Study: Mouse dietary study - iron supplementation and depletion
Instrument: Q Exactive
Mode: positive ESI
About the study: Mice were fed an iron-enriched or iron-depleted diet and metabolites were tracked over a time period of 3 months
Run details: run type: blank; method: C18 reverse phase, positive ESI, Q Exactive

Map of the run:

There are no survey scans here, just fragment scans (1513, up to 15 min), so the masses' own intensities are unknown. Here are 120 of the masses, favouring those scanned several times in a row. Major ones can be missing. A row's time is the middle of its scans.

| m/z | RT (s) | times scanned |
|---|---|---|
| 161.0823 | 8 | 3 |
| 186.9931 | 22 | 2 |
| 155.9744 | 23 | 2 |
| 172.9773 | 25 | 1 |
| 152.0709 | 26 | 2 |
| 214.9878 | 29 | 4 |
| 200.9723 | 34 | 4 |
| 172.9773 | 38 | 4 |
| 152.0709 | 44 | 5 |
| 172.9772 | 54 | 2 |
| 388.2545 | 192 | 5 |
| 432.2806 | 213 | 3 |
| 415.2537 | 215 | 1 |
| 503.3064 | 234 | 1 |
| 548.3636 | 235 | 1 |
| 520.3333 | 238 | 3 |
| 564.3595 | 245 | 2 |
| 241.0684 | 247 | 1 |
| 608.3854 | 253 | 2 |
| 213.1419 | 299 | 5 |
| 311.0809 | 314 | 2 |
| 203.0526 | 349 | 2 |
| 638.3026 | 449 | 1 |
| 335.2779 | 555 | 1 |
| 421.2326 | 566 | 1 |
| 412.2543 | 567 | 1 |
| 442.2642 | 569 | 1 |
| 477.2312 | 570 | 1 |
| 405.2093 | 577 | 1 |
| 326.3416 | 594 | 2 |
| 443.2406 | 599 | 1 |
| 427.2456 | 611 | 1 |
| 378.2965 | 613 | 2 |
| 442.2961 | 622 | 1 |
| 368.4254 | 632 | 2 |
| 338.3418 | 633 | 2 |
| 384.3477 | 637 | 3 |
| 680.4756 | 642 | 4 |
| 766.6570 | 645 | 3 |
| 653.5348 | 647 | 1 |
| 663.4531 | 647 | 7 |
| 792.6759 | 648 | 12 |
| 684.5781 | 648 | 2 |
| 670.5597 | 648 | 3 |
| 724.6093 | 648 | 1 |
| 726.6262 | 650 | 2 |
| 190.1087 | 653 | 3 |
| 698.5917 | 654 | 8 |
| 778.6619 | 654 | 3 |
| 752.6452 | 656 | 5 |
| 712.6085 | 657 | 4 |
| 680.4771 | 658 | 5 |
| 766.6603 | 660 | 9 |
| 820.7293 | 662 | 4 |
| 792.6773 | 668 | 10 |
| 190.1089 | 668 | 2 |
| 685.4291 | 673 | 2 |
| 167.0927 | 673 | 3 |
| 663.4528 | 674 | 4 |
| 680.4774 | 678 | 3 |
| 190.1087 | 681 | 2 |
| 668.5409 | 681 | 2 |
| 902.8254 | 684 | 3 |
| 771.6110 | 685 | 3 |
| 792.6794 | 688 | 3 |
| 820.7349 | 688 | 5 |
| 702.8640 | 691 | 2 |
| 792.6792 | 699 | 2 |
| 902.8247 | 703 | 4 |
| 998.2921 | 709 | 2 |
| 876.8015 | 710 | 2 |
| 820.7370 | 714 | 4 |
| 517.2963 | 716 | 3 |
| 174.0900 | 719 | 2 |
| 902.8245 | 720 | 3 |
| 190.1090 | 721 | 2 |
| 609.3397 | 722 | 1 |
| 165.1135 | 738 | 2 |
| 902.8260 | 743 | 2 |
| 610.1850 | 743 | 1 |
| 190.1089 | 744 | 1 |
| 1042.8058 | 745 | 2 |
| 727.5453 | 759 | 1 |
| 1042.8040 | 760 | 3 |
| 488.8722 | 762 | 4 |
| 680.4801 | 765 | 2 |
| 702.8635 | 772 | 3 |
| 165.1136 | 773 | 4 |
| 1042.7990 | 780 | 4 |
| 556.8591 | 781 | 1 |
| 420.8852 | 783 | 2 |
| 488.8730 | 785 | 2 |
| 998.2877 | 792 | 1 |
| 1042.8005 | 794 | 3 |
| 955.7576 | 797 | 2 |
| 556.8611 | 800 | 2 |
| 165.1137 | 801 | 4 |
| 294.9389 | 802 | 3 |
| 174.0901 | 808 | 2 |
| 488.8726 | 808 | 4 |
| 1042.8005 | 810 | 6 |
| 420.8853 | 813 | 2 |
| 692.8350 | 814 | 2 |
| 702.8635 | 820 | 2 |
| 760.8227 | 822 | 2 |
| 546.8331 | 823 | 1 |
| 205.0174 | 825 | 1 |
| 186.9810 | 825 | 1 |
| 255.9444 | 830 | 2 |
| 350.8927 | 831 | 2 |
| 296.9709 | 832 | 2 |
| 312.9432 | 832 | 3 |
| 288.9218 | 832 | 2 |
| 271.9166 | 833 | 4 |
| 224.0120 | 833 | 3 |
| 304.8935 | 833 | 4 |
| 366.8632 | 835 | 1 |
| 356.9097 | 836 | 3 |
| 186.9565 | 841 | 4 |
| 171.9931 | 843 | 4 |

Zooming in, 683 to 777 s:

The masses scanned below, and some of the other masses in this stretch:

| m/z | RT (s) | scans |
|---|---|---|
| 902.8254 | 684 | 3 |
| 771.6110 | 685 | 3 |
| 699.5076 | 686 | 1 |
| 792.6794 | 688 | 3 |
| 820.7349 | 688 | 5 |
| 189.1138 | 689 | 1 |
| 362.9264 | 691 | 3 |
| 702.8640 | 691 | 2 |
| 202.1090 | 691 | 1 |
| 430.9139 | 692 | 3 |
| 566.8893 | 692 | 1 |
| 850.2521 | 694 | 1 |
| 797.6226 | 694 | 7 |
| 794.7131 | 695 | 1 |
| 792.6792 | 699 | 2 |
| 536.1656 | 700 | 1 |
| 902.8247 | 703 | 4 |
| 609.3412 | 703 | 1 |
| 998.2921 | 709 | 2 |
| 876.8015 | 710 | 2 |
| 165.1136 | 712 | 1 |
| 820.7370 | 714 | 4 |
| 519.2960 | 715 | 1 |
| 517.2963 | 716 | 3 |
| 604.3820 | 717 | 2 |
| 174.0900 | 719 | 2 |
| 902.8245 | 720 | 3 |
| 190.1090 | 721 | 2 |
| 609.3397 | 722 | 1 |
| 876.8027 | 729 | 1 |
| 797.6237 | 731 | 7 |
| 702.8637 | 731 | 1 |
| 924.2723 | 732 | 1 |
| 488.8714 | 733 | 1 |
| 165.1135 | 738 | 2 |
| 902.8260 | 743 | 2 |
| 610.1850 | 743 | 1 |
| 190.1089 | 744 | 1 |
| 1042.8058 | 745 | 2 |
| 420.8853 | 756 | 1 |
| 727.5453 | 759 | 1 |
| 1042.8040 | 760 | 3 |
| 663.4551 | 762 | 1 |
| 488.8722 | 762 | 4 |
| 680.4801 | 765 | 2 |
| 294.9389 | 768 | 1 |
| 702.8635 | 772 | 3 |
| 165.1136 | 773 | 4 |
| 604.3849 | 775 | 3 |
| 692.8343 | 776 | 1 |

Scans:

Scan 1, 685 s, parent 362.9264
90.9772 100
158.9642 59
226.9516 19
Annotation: Reads as salt cluster ion. (p = 0.80)

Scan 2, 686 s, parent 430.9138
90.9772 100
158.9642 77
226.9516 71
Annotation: Reads as salt cluster ion. (p = 0.84)

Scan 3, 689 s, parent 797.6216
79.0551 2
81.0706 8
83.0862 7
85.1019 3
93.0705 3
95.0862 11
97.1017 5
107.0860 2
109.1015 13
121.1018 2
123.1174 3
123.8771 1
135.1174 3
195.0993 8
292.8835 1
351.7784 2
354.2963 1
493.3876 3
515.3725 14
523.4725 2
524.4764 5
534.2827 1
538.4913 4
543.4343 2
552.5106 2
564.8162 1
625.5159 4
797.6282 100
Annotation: By mass alone: 135.1174 C10H15+, 123.1174 C9H15+, 121.1018 C9H13+, 109.1015 C8H13+, 107.0860 C8H11+, 97.1017 C7H13+, 95.0862 C7H11+, 93.0705 C7H9+, 85.1019 C6H13+, 83.0862 C6H11+, 81.0706 C6H9+, 79.0551 C6H7+. No formula scored well. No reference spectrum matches.

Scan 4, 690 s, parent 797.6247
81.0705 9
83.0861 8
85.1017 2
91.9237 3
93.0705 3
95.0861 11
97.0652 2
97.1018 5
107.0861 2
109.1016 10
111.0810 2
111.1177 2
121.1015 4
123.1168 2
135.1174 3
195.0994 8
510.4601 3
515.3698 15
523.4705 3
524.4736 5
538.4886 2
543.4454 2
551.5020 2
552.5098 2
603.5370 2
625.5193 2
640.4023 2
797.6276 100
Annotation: By mass alone: 135.1174 C10H15+, 123.1168 C9H15+, 121.1015 C9H13+, 111.1177 C8H15+, 111.0810 C7H11O+, 109.1016 C8H13+, 107.0861 C8H11+, 97.1018 C7H13+, 97.0652 C6H9O+, 95.0861 C7H11+, 93.0705 C7H9+, 85.1017 C6H13+, 83.0861 C6H11+, 81.0705 C6H9+. No formula scored well. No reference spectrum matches.

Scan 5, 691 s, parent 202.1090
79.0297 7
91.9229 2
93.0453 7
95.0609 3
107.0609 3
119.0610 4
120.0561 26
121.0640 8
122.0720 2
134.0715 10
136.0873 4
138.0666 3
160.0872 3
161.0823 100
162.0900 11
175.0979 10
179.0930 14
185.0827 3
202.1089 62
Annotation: Ion formula C10H12N5+; adduct and structure open. (p = 0.99).
Peak assignments:
79.0297 = C4H3N2+ (C6H9N3 lost)
93.0453 = C5H5N2+ (C5H7N3 lost)
120.0561 = C6H6N3+ (C4H6N2 lost)
134.0715 = C7H8N3+ (C3H4N2 lost)
161.0823 = C8H9N4+ (C2H3N lost)
162.0900 = C8H10N4+•
175.0979 = C9H11N4+ (HCN lost)
202.1089 = C10H12N5+ (precursor)

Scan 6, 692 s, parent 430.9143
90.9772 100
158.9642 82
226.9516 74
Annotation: Reads as salt cluster ion. (p = 0.84)

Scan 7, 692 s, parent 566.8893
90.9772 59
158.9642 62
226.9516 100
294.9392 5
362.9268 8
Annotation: Reads as salt cluster ion. (p = 0.80)

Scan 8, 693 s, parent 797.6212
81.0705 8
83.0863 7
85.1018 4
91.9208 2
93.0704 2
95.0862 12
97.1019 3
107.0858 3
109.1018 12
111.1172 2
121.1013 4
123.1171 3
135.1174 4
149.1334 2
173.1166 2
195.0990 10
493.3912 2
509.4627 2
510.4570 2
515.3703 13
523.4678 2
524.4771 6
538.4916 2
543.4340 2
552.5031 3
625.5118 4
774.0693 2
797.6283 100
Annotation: By mass alone: 149.1334 C11H17+, 135.1174 C10H15+, 123.1171 C9H15+, 121.1013 C9H13+, 111.1172 C8H15+, 109.1018 C8H13+, 107.0858 C8H11+, 97.1019 C7H13+, 95.0862 C7H11+, 93.0704 C7H9+, 85.1018 C6H13+, 83.0863 C6H11+, 81.0705 C6H9+. No formula scored well. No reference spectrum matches.

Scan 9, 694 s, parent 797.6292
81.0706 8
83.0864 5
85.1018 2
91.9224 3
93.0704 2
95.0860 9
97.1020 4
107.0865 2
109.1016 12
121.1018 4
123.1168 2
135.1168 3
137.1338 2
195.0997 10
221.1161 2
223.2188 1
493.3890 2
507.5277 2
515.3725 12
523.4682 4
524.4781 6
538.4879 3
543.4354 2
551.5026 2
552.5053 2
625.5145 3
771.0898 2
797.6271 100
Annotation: By mass alone: 135.1168 C10H15+, 123.1168 C9H15+, 121.1018 C9H13+, 109.1016 C8H13+, 107.0865 C8H11+, 97.1020 C7H13+, 95.0860 C7H11+, 93.0704 C7H9+, 85.1018 C6H13+, 83.0864 C6H11+, 81.0706 C6H9+. No formula scored well. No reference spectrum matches.

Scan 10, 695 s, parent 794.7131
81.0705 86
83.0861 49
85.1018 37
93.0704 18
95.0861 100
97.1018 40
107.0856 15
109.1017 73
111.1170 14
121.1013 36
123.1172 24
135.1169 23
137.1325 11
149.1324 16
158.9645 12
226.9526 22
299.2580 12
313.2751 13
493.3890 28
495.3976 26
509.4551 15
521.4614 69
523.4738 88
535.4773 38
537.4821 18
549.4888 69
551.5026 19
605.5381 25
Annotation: By mass alone: 149.1324 C11H17+, 137.1325 C10H17+, 135.1169 C10H15+, 123.1172 C9H15+, 121.1013 C9H13+, 111.1170 C8H15+, 109.1017 C8H13+, 107.0856 C8H11+, 97.1018 C7H13+, 95.0861 C7H11+, 93.0704 C7H9+, 85.1018 C6H13+, 83.0861 C6H11+, 81.0705 C6H9+. No formula scored well. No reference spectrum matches.

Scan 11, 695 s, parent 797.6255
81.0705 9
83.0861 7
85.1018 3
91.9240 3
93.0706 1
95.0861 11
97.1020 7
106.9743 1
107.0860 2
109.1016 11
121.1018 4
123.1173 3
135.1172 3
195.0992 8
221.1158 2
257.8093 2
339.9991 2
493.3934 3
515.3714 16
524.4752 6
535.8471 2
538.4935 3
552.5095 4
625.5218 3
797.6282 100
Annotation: By mass alone: 135.1172 C10H15+, 123.1173 C9H15+, 121.1018 C9H13+, 109.1016 C8H13+, 107.0860 C8H11+, 97.1020 C7H13+, 95.0861 C7H11+, 93.0706 C7H9+, 85.1018 C6H13+, 83.0861 C6H11+, 81.0705 C6H9+. No formula scored well. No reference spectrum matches.

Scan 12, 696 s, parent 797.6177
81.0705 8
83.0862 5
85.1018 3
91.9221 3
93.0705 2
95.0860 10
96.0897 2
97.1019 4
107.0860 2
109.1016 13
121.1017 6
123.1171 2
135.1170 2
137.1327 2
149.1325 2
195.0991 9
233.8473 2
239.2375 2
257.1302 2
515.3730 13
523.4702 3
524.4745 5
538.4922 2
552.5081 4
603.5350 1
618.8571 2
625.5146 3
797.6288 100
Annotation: By mass alone: 149.1325 C11H17+, 137.1327 C10H17+, 135.1170 C10H15+, 123.1171 C9H15+, 121.1017 C9H13+, 109.1016 C8H13+, 107.0860 C8H11+, 97.1019 C7H13+, 95.0860 C7H11+, 93.0705 C7H9+, 85.1018 C6H13+, 83.0862 C6H11+, 81.0705 C6H9+. No formula scored well. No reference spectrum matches.

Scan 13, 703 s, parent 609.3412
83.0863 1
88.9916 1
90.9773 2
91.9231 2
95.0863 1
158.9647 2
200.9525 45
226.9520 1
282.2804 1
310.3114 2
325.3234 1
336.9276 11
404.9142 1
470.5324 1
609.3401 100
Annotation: Ion formula C34H50NaO8+; adduct and structure open. This ion alone may not settle the call.

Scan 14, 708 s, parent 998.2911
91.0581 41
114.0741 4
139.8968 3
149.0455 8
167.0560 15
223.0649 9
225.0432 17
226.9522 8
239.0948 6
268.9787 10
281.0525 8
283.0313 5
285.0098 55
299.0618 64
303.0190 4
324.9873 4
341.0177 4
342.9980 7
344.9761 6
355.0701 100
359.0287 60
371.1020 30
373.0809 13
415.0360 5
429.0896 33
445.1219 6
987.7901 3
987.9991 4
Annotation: Reads as siloxane background ion. (p = 0.95)

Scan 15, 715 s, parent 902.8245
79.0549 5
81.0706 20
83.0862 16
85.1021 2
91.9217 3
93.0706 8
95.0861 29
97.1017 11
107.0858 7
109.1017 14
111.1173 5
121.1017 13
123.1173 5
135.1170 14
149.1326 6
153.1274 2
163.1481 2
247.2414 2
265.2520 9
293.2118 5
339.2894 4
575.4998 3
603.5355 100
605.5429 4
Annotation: By mass alone: 149.1326 C11H17+, 135.1170 C10H15+, 121.1017 C9H13+, 109.1017 C8H13+, 107.0858 C8H11+, 97.1017 C7H13+, 95.0861 C7H11+, 93.0706 C7H9+, 83.0862 C6H11+, 81.0706 C6H9+, 79.0549 C6H7+. No formula scored well. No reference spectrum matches.

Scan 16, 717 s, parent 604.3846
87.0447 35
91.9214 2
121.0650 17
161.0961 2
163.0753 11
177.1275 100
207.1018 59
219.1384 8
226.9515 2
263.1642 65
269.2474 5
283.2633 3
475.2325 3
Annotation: Tentatively Cc1cc(CCC(=O)OCCOCCOCCOC(=O)CCc2cc(C)c(O)c(C(C)(C)C)c2)cc(C(C)(C)C)c1O (C34H50O8, [M+NH4]+). (p = 0.54). Class: Benzene and substituted derivatives.
Chance of each structure for C34H50O8 [M+NH4]+:
Cc1cc(CCC(=O)OCCOCCOCCOC(=O)CCc2cc(C)c(O)c(C(C)(C)C)c2)cc(C(C)(C)C)c1O (54%)
other (46%)
Peak assignments:
87.0447 = C4H7O2+
121.0650 = C8H9O+
163.0753 = C10H11O2+
177.1275 = C12H17O+
207.1018 = C12H15O3+
219.1384 = C14H19O2+
263.1642 = C16H23O3+
269.2474 = C17H33O2+

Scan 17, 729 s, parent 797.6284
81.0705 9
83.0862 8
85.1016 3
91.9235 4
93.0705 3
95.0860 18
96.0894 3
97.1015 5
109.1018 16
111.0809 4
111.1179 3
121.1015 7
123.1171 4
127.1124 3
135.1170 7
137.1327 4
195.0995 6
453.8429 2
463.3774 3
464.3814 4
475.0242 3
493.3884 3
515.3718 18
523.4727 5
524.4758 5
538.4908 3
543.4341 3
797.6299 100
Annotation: By mass alone: 137.1327 C10H17+, 135.1170 C10H15+, 127.1124 C8H15O+, 123.1171 C9H15+, 121.1015 C9H13+, 111.1179 C8H15+, 111.0809 C7H11O+, 109.1018 C8H13+, 97.1015 C7H13+, 95.0860 C7H11+, 93.0705 C7H9+, 85.1016 C6H13+, 83.0862 C6H11+, 81.0705 C6H9+. No formula scored well. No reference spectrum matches.

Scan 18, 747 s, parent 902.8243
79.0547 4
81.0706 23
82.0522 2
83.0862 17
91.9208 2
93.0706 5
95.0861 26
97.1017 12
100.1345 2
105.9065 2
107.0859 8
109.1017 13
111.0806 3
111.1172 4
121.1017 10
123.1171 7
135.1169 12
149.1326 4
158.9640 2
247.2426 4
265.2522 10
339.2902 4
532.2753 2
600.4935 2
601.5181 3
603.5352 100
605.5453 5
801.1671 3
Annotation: By mass alone: 135.1169 C10H15+, 123.1171 C9H15+, 121.1017 C9H13+, 109.1017 C8H13+, 107.0859 C8H11+, 97.1017 C7H13+, 95.0861 C7H11+, 93.0706 C7H9+, 83.0862 C6H11+, 81.0706 C6H9+. No formula scored well. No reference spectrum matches.

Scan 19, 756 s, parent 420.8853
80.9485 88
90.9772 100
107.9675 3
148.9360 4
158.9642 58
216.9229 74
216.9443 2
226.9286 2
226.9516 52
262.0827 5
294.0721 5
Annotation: Reads as inorganic or metal-containing ion. (p = 0.80)

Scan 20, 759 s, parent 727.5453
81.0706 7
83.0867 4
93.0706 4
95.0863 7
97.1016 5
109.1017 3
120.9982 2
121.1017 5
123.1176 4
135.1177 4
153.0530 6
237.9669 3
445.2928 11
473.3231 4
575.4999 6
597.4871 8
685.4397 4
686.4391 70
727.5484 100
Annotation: By mass alone: 135.1177 C10H15+, 123.1176 C9H15+, 121.1017 C9H13+, 97.1016 C7H13+, 95.0863 C7H11+, 93.0706 C7H9+, 81.0706 C6H9+. No formula scored well. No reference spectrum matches.

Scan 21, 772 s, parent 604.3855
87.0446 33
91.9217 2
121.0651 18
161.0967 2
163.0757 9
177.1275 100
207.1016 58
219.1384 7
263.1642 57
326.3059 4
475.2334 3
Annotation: Tentatively Cc1cc(CCC(=O)OCCOCCOCCOC(=O)CCc2cc(C)c(O)c(C(C)(C)C)c2)cc(C(C)(C)C)c1O (C34H50O8, [M+NH4]+). (p = 0.55). Class: Benzene and substituted derivatives.
Chance of each structure for C34H50O8 [M+NH4]+:
Cc1cc(CCC(=O)OCCOCCOCCOC(=O)CCc2cc(C)c(O)c(C(C)(C)C)c2)cc(C(C)(C)C)c1O (55%)
other (45%)
Peak assignments:
87.0446 = C4H7O2+
121.0651 = C8H9O+
163.0757 = C10H11O2+
177.1275 = C12H17O+
207.1016 = C12H15O3+
219.1384 = C14H19O2+
263.1642 = C16H23O3+

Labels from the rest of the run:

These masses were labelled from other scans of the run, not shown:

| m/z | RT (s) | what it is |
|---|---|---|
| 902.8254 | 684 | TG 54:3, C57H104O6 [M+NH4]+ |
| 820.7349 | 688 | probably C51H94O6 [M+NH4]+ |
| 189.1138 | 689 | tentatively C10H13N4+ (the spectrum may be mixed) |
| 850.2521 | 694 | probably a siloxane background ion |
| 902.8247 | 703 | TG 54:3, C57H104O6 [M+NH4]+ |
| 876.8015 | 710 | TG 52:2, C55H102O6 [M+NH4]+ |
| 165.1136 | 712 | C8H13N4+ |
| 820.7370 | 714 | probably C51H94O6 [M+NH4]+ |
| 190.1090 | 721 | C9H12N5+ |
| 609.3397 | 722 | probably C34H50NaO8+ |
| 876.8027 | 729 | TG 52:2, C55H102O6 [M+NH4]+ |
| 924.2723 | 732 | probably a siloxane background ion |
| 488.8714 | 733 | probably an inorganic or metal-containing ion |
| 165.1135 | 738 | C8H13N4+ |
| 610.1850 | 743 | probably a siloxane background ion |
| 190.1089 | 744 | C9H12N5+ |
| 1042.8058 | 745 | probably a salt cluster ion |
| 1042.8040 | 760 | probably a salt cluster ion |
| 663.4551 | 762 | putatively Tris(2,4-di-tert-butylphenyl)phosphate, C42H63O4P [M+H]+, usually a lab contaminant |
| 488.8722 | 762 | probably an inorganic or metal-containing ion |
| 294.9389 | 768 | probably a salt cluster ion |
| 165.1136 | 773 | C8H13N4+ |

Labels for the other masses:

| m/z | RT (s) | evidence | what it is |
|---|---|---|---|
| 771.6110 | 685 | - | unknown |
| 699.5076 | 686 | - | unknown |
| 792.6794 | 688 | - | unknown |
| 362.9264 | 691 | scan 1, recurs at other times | probably a salt cluster ion (perhaps background, or a peak's tail) |
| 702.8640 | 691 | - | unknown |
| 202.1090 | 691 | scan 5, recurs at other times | C10H12N5+ (perhaps background, or a peak's tail) |
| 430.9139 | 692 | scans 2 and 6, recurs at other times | probably a salt cluster ion (perhaps background, or a peak's tail) |
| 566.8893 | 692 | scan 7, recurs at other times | probably a salt cluster ion (perhaps background, or a peak's tail) |
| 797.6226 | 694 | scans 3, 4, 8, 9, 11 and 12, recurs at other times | unknown (perhaps background, or a peak's tail) |
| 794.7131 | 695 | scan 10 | unknown |
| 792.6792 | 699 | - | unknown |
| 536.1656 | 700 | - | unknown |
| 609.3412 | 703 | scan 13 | probably C34H50NaO8+ |
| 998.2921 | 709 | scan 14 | probably a siloxane background ion |
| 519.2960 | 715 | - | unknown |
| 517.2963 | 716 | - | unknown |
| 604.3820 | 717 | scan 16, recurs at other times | tentatively Cc1cc(CCC(=O)OCCOCCOCCOC(=O)CCc2cc(C)c(O)c(C(C)(C)C)c2)cc(C(C)(C)C)c1O, C34H50O8 [M+NH4]+, usually a lab contaminant (perhaps background, or a peak's tail) |
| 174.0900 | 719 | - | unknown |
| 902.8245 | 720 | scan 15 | unknown |
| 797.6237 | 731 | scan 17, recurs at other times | unknown (perhaps background, or a peak's tail) |
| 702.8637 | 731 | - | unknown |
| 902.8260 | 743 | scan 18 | unknown |
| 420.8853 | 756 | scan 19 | probably an inorganic or metal-containing ion |
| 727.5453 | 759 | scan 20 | unknown |
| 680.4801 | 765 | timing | probably [M+NH4]+ of the molecule that gives 663.4551 (putatively Tris(2,4-di-tert-butylphenyl)phosphate), usually a lab contaminant |
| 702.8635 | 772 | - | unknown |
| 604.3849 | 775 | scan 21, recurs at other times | tentatively Cc1cc(CCC(=O)OCCOCCOCCOC(=O)CCc2cc(C)c(O)c(C(C)(C)C)c2)cc(C(C)(C)C)c1O, C34H50O8 [M+NH4]+, usually a lab contaminant (perhaps background, or a peak's tail) |
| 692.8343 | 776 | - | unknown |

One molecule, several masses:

- At 762 s, 2 masses probably come from one molecule, putatively Tris(2,4-di-tert-butylphenyl)phosphate (C42H63O4P), usually a lab contaminant: 663.4551 [M+H]+ and 680.4801 [M+NH4]+.